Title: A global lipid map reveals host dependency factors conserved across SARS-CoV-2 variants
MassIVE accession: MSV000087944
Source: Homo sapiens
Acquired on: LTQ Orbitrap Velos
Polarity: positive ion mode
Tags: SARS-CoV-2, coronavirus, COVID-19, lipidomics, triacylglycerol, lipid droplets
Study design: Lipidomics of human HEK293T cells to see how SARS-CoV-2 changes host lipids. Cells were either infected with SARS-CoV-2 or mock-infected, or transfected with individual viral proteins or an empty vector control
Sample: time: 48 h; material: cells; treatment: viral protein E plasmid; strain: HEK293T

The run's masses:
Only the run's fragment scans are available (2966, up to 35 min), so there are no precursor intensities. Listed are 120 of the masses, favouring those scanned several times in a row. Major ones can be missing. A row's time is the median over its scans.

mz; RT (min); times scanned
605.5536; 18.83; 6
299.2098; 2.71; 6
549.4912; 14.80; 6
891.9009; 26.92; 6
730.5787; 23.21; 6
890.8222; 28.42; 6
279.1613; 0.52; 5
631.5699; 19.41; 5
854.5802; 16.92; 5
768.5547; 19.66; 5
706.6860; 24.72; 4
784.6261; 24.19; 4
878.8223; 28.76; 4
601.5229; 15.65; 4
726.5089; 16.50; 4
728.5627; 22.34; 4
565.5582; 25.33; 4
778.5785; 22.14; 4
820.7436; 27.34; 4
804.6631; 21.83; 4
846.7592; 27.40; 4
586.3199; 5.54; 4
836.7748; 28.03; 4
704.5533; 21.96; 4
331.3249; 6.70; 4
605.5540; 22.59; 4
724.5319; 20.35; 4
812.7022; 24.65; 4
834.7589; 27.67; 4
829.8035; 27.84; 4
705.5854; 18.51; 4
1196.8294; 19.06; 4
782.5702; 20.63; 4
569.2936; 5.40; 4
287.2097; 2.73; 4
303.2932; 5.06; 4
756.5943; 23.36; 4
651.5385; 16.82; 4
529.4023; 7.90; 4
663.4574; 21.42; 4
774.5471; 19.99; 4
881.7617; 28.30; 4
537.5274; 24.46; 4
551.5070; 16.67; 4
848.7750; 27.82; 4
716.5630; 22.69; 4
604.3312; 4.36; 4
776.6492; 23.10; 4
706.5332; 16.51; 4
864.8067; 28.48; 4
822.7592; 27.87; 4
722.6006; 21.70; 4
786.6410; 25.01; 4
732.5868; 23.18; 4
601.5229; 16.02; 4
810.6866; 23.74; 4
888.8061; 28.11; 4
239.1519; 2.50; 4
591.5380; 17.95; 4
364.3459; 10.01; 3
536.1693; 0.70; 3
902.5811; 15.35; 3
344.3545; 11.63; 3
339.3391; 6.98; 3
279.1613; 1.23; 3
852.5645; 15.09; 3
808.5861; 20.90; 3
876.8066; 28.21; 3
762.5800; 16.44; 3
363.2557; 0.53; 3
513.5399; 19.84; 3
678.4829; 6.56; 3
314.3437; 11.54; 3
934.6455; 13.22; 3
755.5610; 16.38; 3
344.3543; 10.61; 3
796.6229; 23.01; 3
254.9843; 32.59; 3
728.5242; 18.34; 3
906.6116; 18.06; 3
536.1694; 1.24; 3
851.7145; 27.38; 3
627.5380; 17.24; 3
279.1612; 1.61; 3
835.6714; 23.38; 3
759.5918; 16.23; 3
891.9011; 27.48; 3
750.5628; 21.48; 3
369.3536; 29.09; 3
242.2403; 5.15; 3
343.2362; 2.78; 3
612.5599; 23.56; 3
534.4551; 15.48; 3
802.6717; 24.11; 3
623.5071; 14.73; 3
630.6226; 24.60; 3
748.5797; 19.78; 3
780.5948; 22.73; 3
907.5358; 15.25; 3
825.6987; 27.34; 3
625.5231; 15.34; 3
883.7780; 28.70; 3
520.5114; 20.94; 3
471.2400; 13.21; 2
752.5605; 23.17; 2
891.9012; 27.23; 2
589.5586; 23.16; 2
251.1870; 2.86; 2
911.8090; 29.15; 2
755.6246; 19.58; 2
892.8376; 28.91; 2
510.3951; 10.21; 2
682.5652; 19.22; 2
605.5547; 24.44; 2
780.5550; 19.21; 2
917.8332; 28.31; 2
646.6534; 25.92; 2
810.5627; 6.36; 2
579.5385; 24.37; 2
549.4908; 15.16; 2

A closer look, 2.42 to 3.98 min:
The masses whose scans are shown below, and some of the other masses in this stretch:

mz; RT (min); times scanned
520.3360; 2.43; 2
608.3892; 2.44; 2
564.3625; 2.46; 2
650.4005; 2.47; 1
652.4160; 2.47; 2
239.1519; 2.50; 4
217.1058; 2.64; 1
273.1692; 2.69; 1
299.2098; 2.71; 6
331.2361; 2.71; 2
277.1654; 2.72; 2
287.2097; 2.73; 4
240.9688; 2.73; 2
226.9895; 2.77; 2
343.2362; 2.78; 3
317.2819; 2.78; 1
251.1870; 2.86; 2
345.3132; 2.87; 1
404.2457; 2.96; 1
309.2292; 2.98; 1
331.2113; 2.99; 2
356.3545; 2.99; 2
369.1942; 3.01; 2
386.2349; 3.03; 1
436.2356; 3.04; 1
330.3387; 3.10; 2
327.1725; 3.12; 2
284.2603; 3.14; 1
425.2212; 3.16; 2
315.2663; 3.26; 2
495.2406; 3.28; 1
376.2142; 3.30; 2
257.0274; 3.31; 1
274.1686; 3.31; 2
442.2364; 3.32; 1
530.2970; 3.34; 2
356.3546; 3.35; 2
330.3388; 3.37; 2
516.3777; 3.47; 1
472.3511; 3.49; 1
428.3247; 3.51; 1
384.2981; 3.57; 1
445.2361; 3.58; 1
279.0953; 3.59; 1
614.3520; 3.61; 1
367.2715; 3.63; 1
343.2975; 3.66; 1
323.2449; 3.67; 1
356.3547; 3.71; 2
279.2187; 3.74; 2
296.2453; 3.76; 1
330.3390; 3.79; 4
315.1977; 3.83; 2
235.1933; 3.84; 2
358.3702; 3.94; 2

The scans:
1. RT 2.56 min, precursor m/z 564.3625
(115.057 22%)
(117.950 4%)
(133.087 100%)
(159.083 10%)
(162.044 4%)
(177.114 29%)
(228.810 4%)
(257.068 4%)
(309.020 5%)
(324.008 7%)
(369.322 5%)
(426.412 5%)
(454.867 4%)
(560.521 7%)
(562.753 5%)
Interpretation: Fragment formulas: 257.068 C11H13O7+, 177.114 C8H17O4+, 133.087 C6H13O3+. [M+NH4]+ of C24H50O13, probably dodecaethylene glycol, OCCOCCOCCOCCOCCOCCOCCOCCOCCOCCOCCOCCO. Confidence 0.72.
Ranked candidates for C24H50O13 [M+NH4]+: dodecaethylene glycol, OCCOCCOCCOCCOCCOCCOCCOCCOCCOCCOCCOCCO 0.72 | other 0.28

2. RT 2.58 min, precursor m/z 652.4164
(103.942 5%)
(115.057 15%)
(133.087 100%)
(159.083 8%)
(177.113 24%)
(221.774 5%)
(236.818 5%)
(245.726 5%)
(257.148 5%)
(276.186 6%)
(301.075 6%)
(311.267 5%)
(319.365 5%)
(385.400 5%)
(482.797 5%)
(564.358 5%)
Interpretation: [M+NH4]+ of C28H58O15, probably HO-PEG14-OH, OCCOCCOCCOCCOCCOCCOCCOCCOCCOCCOCCOCCOCCOCCO. A better scan would help confirm this. Confidence 0.72.
Ranked candidates for C28H58O15 [M+NH4]+: HO-PEG14-OH, OCCOCCOCCOCCOCCOCCOCCOCCOCCOCCOCCOCCOCCOCCO 0.72 | other 0.28

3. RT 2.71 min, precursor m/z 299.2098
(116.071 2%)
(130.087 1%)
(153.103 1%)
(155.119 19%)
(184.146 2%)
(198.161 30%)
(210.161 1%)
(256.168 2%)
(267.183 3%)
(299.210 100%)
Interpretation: Formula candidates: C14H27N4O3+, score 0.50. The first would be C14H26N4O3 as [M+H]+. Under C14H27N4O3+: peaks explained: 267.183 C13H23N4O2+, 198.161 C10H20N3O+, 155.119 C8H15N2O+.

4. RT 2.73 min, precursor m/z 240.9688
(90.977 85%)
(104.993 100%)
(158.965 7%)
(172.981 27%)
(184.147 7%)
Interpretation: Likely salt cluster ion: C4H5O6Na4+. Confidence 0.97.

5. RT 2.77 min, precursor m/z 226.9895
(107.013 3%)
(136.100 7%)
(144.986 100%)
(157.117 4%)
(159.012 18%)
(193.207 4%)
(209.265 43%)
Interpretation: Likely salt cluster ion: C4H7O5Na4+. A better scan would help confirm this. Confidence 0.95.

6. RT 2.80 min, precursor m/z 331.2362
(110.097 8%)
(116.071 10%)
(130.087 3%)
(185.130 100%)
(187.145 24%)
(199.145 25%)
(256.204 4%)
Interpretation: Formula candidates: C15H31N4O4+, score 0.54. The first would be C15H30N4O4 as [M+H]+. Under C15H31N4O4+: fragment formulas: 199.145 C10H19N2O2+, 185.130 C9H17N2O2+.

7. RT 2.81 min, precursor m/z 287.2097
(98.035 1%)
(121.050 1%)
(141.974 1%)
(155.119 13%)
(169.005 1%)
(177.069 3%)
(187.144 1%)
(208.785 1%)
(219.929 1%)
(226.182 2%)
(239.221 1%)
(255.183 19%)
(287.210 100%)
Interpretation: Losses from the precursor: CH4O to 255.183. By mass alone: 155.119 C8H15N2O+. Formula candidates: C13H27N4O3+, score 0.21.

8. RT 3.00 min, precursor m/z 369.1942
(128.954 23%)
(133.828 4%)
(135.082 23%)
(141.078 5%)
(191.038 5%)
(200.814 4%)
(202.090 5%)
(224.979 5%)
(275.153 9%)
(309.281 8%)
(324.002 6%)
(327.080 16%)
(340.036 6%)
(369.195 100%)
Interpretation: Best ion formula, uncertain: C20H25N4O3+. This ion alone may not settle the call.

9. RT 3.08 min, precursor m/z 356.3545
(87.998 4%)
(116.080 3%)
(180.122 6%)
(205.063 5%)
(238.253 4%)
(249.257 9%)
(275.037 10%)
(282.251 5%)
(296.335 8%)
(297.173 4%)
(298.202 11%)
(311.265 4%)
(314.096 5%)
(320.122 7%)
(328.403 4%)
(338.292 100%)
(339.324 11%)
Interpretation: Best ion formula, uncertain: C22H46NO2+. Some main peaks are unassigned, so the spectrum may be mixed.

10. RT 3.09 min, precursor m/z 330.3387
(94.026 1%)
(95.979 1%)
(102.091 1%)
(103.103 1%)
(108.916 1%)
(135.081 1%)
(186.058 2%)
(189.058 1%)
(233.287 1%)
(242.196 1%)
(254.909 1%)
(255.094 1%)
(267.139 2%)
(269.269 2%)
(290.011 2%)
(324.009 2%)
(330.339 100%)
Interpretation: Best ion formula, uncertain: C20H44NO2+. A better scan would help confirm this.

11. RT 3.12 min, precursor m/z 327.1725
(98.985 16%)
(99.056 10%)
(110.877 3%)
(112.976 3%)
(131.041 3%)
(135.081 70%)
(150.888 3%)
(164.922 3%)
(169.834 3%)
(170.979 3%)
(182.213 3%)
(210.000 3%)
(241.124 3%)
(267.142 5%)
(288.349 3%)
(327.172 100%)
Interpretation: C19H23N2O3+; most likely C19H22N2O3 as [M+H]+. No structure assigned. A better scan would help confirm this. Confidence 0.71.

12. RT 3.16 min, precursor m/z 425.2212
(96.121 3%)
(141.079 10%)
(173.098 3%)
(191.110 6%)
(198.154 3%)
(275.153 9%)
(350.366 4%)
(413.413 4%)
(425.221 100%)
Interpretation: Best ion formula, uncertain: C23H29N4O4+. A better scan would help confirm this. Confidence 0.78.

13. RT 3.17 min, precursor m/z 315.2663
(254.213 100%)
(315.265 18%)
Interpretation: Formula candidates: C17H35N2O3+, score 0.54. The first would be C17H34N2O3 as [M+H]+.

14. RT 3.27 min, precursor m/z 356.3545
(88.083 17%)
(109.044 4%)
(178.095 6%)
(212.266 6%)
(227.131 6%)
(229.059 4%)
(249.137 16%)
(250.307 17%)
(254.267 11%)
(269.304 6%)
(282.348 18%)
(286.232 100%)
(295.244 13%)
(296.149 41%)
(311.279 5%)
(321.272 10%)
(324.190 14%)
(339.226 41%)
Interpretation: Best ion formula, uncertain: C22H46NO2+. Some main peaks are unassigned, so the spectrum may be mixed.

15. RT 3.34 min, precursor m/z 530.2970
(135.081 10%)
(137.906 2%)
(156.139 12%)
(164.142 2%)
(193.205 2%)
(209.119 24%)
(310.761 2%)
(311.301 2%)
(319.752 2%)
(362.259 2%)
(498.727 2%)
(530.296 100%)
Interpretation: By mass alone: 156.139 C9H18NO+, 135.081 C9H11O+.

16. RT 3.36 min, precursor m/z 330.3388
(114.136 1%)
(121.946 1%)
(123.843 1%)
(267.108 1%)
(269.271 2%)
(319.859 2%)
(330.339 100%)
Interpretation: Best ion formula, uncertain: C20H44NO2+.

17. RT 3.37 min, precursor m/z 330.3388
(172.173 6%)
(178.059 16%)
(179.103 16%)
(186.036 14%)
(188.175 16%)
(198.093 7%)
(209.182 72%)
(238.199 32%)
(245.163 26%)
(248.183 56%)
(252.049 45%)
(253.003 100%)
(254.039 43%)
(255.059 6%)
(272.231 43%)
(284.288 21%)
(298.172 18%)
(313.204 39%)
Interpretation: Best ion formula, uncertain: C20H44NO2+. Some main peaks are unassigned, so the spectrum may be mixed.

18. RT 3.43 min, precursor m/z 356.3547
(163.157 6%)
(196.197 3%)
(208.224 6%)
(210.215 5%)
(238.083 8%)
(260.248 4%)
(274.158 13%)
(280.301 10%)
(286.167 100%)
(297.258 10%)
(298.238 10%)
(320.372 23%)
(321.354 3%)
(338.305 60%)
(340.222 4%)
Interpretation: Best ion formula, uncertain: C22H46NO2+. Some main peaks are unassigned, so the spectrum may be mixed.

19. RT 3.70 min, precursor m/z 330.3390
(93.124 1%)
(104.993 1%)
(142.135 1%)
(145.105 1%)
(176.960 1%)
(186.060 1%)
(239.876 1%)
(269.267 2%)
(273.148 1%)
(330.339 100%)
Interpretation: Best ion formula, uncertain: C20H44NO2+. A better scan would help confirm this.

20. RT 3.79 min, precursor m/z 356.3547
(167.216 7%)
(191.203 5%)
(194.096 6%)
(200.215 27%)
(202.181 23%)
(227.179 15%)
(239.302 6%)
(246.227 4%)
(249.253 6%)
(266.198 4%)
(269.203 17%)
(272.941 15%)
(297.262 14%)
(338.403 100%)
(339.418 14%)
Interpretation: Best ion formula, uncertain: C22H46NO2+. Some main peaks are unassigned, so the spectrum may be mixed.

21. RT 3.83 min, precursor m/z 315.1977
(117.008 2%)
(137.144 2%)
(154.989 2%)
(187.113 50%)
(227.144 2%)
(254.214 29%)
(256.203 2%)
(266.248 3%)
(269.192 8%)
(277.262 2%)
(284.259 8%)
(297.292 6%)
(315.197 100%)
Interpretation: Losses from the precursor: CH2O2 to 269.192. Best ion formula, uncertain: C20H27O3+. A better scan would help confirm this. Confidence 0.69.
Ranked candidates for C20H26O3 [M+H]+: CC(C)c1ccc2c(c1)C(=O)CC1C(C)(C(=O)O)CCCC21C 0.10 | other 0.90

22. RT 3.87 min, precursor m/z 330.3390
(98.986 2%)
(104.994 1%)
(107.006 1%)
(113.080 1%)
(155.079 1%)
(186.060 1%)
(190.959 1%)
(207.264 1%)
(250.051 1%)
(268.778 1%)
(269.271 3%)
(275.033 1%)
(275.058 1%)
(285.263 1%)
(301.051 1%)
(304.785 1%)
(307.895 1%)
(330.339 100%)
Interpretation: Best ion formula, uncertain: C20H44NO2+. A better scan would help confirm this.

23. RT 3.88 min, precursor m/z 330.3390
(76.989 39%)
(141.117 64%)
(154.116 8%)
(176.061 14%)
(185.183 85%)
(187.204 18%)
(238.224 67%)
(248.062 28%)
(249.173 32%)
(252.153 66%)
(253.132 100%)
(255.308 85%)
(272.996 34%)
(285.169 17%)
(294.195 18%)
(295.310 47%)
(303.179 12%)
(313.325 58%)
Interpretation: Best ion formula, uncertain: C20H44NO2+. A better scan would help confirm this. Some main peaks are unassigned, so the spectrum may be mixed.

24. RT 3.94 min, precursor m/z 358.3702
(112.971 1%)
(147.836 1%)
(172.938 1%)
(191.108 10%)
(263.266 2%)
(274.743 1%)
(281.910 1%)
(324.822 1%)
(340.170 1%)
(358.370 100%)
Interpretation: Best ion formula, uncertain: C22H48NO2+.

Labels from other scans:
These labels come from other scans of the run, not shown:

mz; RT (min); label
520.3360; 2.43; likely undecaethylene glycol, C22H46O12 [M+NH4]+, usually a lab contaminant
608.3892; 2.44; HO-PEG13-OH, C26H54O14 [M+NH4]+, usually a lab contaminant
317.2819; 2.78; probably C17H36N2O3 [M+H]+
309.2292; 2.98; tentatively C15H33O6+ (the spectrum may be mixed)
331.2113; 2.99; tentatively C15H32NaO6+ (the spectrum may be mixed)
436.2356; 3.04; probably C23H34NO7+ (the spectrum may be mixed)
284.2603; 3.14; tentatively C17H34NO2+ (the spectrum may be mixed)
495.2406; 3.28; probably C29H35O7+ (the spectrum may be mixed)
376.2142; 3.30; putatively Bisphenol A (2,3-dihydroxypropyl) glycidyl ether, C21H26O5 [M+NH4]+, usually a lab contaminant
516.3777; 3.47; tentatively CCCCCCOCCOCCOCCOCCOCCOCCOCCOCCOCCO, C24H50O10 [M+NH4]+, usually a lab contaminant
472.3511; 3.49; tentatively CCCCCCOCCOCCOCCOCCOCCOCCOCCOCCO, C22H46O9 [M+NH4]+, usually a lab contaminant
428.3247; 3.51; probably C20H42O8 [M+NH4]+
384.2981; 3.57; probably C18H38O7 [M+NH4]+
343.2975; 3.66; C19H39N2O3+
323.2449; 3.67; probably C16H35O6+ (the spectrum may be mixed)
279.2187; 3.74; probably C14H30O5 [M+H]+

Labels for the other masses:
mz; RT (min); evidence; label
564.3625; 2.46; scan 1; likely dodecaethylene glycol, C24H50O13 [M+NH4]+, usually a lab contaminant
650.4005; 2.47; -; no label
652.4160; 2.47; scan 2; likely HO-PEG14-OH, C28H58O15 [M+NH4]+, usually a lab contaminant
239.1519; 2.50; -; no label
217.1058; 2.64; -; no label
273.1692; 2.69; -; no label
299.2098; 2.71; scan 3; no label
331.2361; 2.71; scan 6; no label
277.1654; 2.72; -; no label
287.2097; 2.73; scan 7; no label
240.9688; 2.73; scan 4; probably a salt cluster ion
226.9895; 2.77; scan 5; probably a salt cluster ion
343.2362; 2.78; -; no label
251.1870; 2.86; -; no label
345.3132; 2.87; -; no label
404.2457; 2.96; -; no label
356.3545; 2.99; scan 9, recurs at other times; tentatively C22H46NO2+ (the spectrum may be mixed) (perhaps background, or a peak's tail)
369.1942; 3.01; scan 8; tentatively C20H25N4O3+
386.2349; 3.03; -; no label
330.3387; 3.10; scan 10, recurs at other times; tentatively C20H44NO2+ (perhaps background, or a peak's tail)
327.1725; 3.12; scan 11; probably C19H22N2O3 [M+H]+
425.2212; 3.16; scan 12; tentatively C23H29N4O4+
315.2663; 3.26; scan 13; no label
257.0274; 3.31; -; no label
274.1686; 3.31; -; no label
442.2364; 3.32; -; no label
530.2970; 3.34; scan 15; no label
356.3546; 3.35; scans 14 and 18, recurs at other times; tentatively C22H46NO2+ (the spectrum may be mixed) (perhaps background, or a peak's tail)
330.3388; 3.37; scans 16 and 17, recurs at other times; tentatively C20H44NO2+ (perhaps background, or a peak's tail)
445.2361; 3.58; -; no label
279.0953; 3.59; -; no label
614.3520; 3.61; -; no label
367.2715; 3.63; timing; probably [M+H]+ of the molecule that gives 384.2981 (C18H38O7)
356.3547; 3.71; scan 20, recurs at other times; tentatively C22H46NO2+ (the spectrum may be mixed) (perhaps background, or a peak's tail)
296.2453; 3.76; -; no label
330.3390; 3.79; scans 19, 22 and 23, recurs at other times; tentatively C20H44NO2+ (perhaps background, or a peak's tail)
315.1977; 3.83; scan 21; tentatively C20H27O3+
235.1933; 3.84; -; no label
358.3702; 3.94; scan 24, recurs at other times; tentatively C22H48NO2+ (perhaps background, or a peak's tail)

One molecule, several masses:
- At 3.57 min, 2 masses probably come from one molecule, C18H38O7: 384.2981 [M+NH4]+ and 367.2715 [M+H]+.